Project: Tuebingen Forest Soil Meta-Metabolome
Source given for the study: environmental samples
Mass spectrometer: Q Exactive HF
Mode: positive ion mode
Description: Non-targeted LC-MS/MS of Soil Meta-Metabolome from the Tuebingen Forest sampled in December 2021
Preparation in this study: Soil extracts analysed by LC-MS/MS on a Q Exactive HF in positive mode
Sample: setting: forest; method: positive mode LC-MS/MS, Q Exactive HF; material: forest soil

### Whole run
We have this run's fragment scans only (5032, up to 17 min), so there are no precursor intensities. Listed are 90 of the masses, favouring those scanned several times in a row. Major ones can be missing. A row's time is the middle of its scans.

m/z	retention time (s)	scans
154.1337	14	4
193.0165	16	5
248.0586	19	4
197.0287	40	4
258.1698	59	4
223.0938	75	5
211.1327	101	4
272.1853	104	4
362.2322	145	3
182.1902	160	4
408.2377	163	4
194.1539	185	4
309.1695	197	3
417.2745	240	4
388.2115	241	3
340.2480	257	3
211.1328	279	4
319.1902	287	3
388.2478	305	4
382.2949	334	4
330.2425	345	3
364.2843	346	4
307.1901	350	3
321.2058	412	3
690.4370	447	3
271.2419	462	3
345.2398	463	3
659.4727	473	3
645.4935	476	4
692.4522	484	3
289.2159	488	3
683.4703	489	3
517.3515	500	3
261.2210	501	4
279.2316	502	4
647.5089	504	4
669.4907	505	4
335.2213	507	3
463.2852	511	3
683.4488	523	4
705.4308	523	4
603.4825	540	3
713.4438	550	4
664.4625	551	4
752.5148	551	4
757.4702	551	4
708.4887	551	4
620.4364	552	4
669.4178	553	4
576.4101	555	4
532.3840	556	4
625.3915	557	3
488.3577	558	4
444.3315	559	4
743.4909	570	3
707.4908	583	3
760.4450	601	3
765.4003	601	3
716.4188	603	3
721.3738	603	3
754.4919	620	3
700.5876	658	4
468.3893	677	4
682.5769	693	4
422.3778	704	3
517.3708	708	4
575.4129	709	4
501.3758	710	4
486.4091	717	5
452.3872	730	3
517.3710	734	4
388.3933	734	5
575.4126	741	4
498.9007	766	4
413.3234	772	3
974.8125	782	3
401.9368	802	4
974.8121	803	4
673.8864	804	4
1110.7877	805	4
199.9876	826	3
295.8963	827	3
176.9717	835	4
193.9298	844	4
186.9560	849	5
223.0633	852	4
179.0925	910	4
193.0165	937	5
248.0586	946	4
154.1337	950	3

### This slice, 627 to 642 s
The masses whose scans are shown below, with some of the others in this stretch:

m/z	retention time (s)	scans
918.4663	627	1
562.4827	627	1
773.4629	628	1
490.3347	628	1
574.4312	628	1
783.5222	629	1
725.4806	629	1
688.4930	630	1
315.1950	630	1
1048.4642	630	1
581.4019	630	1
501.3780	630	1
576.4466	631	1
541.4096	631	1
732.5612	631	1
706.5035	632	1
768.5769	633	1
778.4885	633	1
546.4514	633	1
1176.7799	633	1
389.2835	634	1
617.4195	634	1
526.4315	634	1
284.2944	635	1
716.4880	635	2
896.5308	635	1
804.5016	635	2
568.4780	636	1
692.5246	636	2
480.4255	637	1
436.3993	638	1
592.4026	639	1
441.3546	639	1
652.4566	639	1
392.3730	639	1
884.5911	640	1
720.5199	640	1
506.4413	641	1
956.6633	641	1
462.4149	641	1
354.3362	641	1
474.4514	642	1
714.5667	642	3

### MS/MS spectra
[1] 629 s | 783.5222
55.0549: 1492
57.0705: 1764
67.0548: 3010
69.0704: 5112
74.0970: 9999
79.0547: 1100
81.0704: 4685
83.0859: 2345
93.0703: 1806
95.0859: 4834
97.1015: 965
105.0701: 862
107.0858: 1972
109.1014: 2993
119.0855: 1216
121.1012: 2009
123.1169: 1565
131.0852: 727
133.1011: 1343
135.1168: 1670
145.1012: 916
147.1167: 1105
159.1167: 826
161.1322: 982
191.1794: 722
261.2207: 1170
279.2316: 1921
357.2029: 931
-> Low-mass fragments fit 161.1322 C12H17+, 119.0855 C9H11+, 109.1014 C8H13+, 107.0858 C8H11+, 105.0701 C8H9+, 97.1015 C7H13+, 95.0859 C7H11+, 93.0703 C7H9+, 83.0859 C6H11+, 81.0704 C6H9+, 79.0547 C6H7+, 74.0970 C4H12N+, 69.0704 C5H9+.

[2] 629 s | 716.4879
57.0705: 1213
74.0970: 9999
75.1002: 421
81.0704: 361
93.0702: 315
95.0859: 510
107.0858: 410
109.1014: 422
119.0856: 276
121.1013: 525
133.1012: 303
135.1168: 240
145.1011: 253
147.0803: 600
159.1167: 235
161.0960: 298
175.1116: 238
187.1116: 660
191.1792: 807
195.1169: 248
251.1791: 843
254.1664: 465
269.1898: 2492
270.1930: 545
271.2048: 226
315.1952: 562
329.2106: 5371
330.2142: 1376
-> Low-mass fragments fit 95.0859 C7H11+, 74.0970 C4H12N+.

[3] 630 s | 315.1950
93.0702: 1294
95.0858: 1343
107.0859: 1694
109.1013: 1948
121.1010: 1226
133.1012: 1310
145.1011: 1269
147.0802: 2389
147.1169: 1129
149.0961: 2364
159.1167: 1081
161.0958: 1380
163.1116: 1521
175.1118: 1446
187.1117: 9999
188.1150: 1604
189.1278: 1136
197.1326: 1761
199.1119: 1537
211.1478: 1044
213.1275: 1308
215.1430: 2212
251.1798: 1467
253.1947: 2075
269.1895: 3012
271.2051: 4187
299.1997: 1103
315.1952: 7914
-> Likely CC(C)c1ccc2c(c1)C(=O)CC1C(C)(C(=O)O)CCCC21C or a close isomer (C20H26O3, [M+H]+). Class: Prenol lipids.
Possible structures for C20H26O3 [M+H]+ (probability):
0.26 CC(C)c1ccc2c(c1)C(=O)CC1C(C)(C(=O)O)CCCC21C
0.04 12-Oxograndiflorenic acid, C=C1CC23CCC4C(C)(C(=O)O)CCCC4(C)C2=CC(=O)C1C3
0.04 CC(C)c1ccc2c(c1)C(=O)CC1C(C)(OC=O)CCCC21C
0.03 CC(C)c1ccc2c(c1)C(=O)CC1(C)C(C(=O)O)CCCC21C
0.63 something else
Peak assignments:
93.0702 C7H9+
95.0858 C7H11+
107.0859 C8H11+
109.1013 C8H13+
161.0958 C11H13O+ (loss of C9H14O2)
163.1116 C11H15O+ (loss of C9H12O2)
175.1118 C12H15O+ (loss of C8H12O2)
187.1117 C13H15O+ (loss of C7H12O2)
189.1278 C13H17O+ (loss of C7H10O2)
197.1326 C15H17+ (loss of C5H10O3)
199.1119 C14H15O+ (loss of C6H12O2)
211.1478 C16H19+ (loss of C4H8O3)
213.1275 C15H17O+ (loss of C5H10O2)
215.1430 C15H19O+ (loss of C5H8O2)
251.1798 C19H23+ (loss of CH2O2 + H2O)
253.1947 C19H25+ (loss of CH2O3)
269.1895 C19H25O+ (loss of CH2O2)
271.2051 C19H27O+ (loss of CO2)
315.1952 precursor

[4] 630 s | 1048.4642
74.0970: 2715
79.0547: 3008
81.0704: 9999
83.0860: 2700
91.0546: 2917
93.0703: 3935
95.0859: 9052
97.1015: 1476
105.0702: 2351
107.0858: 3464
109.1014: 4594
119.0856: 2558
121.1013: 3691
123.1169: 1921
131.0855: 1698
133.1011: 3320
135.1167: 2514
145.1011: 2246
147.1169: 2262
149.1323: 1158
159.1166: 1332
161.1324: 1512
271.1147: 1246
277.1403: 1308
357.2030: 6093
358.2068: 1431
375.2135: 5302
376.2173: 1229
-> Low-mass fragments fit 161.1324 C12H17+, 149.1323 C11H17+, 119.0856 C9H11+, 109.1014 C8H13+, 107.0858 C8H11+, 105.0702 C8H9+, 97.1015 C7H13+, 95.0859 C7H11+, 93.0703 C7H9+, 91.0546 C7H7+, 83.0860 C6H11+, 81.0704 C6H9+, 79.0547 C6H7+, 74.0970 C4H12N+. Possible markers: 91.0546 (benzyl or tropylium).

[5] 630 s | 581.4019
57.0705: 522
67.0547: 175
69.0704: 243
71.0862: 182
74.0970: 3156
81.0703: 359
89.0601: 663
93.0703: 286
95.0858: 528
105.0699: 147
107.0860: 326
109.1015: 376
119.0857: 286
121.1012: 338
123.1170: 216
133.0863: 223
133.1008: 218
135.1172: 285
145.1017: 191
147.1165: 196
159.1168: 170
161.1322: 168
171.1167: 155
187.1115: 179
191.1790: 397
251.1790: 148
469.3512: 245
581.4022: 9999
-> Low-mass fragments fit 119.0857 C9H11+, 109.1015 C8H13+, 107.0860 C8H11+, 95.0858 C7H11+, 93.0703 C7H9+, 89.0601 C4H9O2+, 81.0703 C6H9+, 74.0970 C4H12N+, 69.0704 C5H9+, 67.0547 C5H7+. Possible markers: 89.0601 (polyethylene glycol unit).

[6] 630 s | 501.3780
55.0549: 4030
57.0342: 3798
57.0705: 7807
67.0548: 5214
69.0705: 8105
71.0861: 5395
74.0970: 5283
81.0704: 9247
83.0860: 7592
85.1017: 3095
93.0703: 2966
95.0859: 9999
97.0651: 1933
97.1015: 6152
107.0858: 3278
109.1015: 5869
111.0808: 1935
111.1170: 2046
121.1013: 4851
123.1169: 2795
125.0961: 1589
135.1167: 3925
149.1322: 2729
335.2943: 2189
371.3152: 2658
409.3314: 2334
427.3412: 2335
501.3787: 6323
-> Low-mass fragments fit 149.1322 C11H17+, 125.0961 C8H13O+, 111.1170 C8H15+, 111.0808 C7H11O+, 109.1015 C8H13+, 107.0858 C8H11+, 97.1015 C7H13+, 97.0651 C6H9O+, 95.0859 C7H11+, 93.0703 C7H9+, 85.1017 C6H13+, 83.0860 C6H11+, 81.0704 C6H9+, 74.0970 C4H12N+.

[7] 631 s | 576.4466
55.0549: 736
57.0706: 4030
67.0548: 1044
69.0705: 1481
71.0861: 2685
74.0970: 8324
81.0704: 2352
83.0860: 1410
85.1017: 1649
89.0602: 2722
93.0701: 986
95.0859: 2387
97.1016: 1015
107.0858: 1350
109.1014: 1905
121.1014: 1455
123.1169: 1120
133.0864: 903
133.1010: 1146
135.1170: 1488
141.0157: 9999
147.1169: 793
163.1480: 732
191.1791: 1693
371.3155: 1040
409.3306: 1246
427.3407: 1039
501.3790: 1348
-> Low-mass fragments fit 163.1480 C12H19+, 109.1014 C8H13+, 107.0858 C8H11+, 97.1016 C7H13+, 95.0859 C7H11+, 93.0701 C7H9+, 89.0602 C4H9O2+, 85.1017 C6H13+, 83.0860 C6H11+, 81.0704 C6H9+, 74.0970 C4H12N+, 71.0861 C5H11+. Possible markers: 89.0602 (polyethylene glycol unit).

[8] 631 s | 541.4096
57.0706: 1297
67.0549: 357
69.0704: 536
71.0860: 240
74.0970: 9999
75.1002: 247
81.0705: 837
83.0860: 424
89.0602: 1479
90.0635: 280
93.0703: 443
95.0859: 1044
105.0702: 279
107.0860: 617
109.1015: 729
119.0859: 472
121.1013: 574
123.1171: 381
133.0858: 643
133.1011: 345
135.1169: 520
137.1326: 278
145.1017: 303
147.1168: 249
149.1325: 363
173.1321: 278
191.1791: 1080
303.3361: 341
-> Low-mass fragments fit 109.1015 C8H13+, 107.0860 C8H11+, 95.0859 C7H11+, 89.0602 C4H9O2+, 81.0705 C6H9+, 74.0970 C4H12N+, 69.0704 C5H9+.

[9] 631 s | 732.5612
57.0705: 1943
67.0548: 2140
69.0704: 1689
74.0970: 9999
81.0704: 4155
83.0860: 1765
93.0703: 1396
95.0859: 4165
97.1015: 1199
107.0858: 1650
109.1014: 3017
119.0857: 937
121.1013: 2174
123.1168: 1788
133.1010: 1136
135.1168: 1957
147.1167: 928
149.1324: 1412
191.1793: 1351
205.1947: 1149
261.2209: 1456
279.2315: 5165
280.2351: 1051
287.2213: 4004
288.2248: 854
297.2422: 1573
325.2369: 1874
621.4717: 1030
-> Candidate ion formulas, none certain: C40H78NO10+, score 0.85. The first would be C40H77NO10 as [M+H]+. If C40H78NO10+: fragments: 621.4717 C37H65O7+, 325.2369 C19H33O4+, 297.2422 C18H33O3+, 287.2213 C16H31O4+, 279.2315 C18H31O2+, 261.2209 C18H29O+, 205.1947 C15H25+, 191.1793 C14H23+, 149.1324 C11H17+, 119.0857 C9H11+, 109.1014 C8H13+, 107.0858 C8H11+, 97.1015 C7H13+, 95.0859 C7H11+, 93.0703 C7H9+, 83.0860 C6H11+, 81.0704 C6H9+, 74.0970 C4H12N+, 69.0704 C5H9+, 67.0548 C5H7+, 57.0705 C4H9+.

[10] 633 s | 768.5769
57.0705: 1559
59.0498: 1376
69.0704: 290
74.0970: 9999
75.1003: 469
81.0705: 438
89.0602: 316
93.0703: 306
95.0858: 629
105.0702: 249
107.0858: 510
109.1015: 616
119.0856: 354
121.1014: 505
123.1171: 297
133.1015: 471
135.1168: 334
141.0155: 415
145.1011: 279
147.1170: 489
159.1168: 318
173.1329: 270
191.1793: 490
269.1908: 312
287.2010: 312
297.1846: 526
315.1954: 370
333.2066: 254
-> Low-mass fragments fit 109.1015 C8H13+, 107.0858 C8H11+, 95.0858 C7H11+, 74.0970 C4H12N+.

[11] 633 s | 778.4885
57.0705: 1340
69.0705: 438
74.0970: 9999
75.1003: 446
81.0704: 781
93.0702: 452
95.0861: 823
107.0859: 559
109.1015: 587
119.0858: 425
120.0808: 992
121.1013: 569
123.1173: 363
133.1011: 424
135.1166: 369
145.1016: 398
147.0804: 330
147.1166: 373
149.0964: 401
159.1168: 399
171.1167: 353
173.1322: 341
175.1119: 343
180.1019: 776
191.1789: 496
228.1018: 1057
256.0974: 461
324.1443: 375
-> The ion is C46H68NO9+. Class: Prenol lipids. This scan alone may not settle the call.
Peak assignments:
57.0705 C4H9+
69.0705 C5H9+
74.0970 C4H12N+
81.0704 C6H9+
93.0702 C7H9+
95.0861 C7H11+
107.0859 C8H11+
109.1015 C8H13+
119.0858 C9H11+
120.0808 C8H10N+
180.1019 C10H14NO2+
191.1789 C14H23+
228.1018 C14H14NO2+
256.0974 C15H14NO3+

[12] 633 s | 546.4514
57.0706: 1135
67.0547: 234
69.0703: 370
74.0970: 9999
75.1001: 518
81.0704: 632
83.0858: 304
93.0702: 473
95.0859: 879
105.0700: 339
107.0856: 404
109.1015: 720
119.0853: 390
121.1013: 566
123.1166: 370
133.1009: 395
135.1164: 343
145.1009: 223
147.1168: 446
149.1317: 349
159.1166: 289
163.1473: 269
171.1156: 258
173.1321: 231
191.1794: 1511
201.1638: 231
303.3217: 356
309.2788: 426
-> The ion is C34H60NO4+.
Peak assignments:
57.0706 C4H9+
81.0704 C6H9+
93.0702 C7H9+
95.0859 C7H11+
107.0856 C8H11+
109.1015 C8H13+
191.1794 C14H23+
309.2788 C20H37O2+

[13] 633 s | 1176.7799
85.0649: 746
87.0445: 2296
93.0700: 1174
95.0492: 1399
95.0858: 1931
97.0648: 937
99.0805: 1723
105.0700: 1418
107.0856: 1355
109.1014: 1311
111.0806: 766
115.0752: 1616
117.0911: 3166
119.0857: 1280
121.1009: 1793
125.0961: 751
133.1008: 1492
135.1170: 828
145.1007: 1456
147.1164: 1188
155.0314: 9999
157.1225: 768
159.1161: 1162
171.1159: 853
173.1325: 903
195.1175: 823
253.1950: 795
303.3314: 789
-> Low-mass fragments fit 157.1225 C9H17O2+, 125.0961 C8H13O+, 119.0857 C9H11+, 117.0911 C6H13O2+, 115.0752 C6H11O2+, 111.0806 C7H11O+, 109.1014 C8H13+, 107.0856 C8H11+, 105.0700 C8H9+, 99.0805 C6H11O+, 97.0648 C6H9O+, 95.0858 C7H11+, 95.0492 C6H7O+, 93.0700 C7H9+, 87.0445 C4H7O2+, 85.0649 C5H9O+.

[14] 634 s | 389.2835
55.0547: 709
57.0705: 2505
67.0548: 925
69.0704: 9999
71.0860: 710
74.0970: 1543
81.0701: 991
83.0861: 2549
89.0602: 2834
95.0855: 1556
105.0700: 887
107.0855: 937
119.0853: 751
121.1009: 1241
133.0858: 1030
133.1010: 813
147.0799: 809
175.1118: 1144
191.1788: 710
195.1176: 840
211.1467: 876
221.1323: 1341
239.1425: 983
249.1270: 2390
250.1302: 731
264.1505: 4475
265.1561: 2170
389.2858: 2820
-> Low-mass fragments fit 119.0853 C9H11+, 107.0855 C8H11+, 105.0700 C8H9+, 95.0855 C7H11+, 89.0602 C4H9O2+, 81.0701 C6H9+, 71.0860 C5H11+, 69.0704 C5H9+, 67.0548 C5H7+, 55.0547 C4H7+. Possible markers: 89.0602 (polyethylene glycol unit).

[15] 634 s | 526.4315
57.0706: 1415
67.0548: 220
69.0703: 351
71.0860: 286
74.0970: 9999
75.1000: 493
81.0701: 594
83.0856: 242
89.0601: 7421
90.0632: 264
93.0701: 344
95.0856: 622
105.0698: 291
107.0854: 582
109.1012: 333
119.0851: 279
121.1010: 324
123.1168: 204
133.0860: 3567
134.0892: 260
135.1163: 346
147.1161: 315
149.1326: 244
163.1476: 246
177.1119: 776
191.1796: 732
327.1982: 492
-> Tentative composition C27H60NO8+. Class: Organooxygen compounds.
Peak assignments:
57.0706 C4H9+
81.0701 C6H9+
95.0856 C7H11+
107.0854 C8H11+
191.1796 C14H23+

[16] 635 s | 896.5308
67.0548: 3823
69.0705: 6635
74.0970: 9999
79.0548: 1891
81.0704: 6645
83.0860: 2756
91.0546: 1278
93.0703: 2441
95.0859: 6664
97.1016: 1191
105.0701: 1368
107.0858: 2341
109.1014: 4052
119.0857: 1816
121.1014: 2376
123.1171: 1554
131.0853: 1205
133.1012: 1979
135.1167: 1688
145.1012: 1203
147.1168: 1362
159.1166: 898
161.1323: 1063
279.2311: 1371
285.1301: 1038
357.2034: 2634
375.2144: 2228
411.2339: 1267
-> Low-mass fragments fit 161.1323 C12H17+, 119.0857 C9H11+, 109.1014 C8H13+, 107.0858 C8H11+, 105.0701 C8H9+, 97.1016 C7H13+, 95.0859 C7H11+, 93.0703 C7H9+, 91.0546 C7H7+, 83.0860 C6H11+, 81.0704 C6H9+, 79.0548 C6H7+, 74.0970 C4H12N+.

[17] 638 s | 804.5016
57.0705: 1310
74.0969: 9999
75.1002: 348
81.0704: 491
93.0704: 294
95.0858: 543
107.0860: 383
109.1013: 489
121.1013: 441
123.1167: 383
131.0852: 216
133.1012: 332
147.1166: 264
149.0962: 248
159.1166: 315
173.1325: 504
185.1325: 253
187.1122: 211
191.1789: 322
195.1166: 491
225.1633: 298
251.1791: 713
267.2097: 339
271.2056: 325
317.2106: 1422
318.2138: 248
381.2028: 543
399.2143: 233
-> Low-mass fragments fit 95.0858 C7H11+, 74.0969 C4H12N+.

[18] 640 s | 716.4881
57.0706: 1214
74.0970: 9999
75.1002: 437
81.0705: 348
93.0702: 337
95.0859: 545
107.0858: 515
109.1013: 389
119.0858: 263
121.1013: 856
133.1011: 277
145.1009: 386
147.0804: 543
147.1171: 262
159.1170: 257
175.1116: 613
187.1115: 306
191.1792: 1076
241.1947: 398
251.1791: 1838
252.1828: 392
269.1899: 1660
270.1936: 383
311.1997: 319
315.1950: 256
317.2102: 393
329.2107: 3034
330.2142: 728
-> Low-mass fragments fit 107.0858 C8H11+, 95.0859 C7H11+, 74.0970 C4H12N+.

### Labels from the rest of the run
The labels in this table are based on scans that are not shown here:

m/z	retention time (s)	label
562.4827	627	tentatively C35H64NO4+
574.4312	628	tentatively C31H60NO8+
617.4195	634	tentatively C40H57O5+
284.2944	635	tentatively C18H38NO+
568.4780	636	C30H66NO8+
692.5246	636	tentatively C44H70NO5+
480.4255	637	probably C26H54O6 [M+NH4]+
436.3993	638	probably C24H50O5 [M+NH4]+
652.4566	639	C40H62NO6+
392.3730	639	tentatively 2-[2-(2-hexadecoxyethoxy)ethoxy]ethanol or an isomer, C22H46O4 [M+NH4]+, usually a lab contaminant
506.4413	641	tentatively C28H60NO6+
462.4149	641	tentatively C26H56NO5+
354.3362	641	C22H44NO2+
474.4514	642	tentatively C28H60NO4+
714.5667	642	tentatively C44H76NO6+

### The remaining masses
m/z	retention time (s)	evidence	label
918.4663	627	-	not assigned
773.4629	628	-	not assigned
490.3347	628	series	probably an ethoxylated polymer, one of a series with steps of C2H4O
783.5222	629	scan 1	not assigned
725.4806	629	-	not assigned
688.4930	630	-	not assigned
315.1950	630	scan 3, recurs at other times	likely CC(C)c1ccc2c(c1)C(=O)CC1C(C)(C(=O)O)CCCC21C or an isomer, C20H26O3 [M+H]+ (perhaps background, or a peak's tail)
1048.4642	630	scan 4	not assigned
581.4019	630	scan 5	not assigned
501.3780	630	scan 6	not assigned
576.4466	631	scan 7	not assigned
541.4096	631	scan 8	not assigned
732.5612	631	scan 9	not assigned
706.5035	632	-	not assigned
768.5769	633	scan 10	not assigned
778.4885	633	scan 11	probably C46H68NO9+
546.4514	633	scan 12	C34H60NO4+
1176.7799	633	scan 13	not assigned
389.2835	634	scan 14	not assigned
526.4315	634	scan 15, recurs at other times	tentatively C27H60NO8+ (perhaps background, or a peak's tail)
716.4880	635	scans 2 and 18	not assigned
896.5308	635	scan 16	not assigned
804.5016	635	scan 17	not assigned
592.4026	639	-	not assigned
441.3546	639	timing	probably [M+Na]+ of the molecule that gives 436.3993 (C24H50O5)
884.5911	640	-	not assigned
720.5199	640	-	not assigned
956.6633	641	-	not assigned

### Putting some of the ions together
- At 638 s, 2 masses probably come from one molecule, C24H50O5: 436.3993 [M+NH4]+ and 441.3546 [M+Na]+.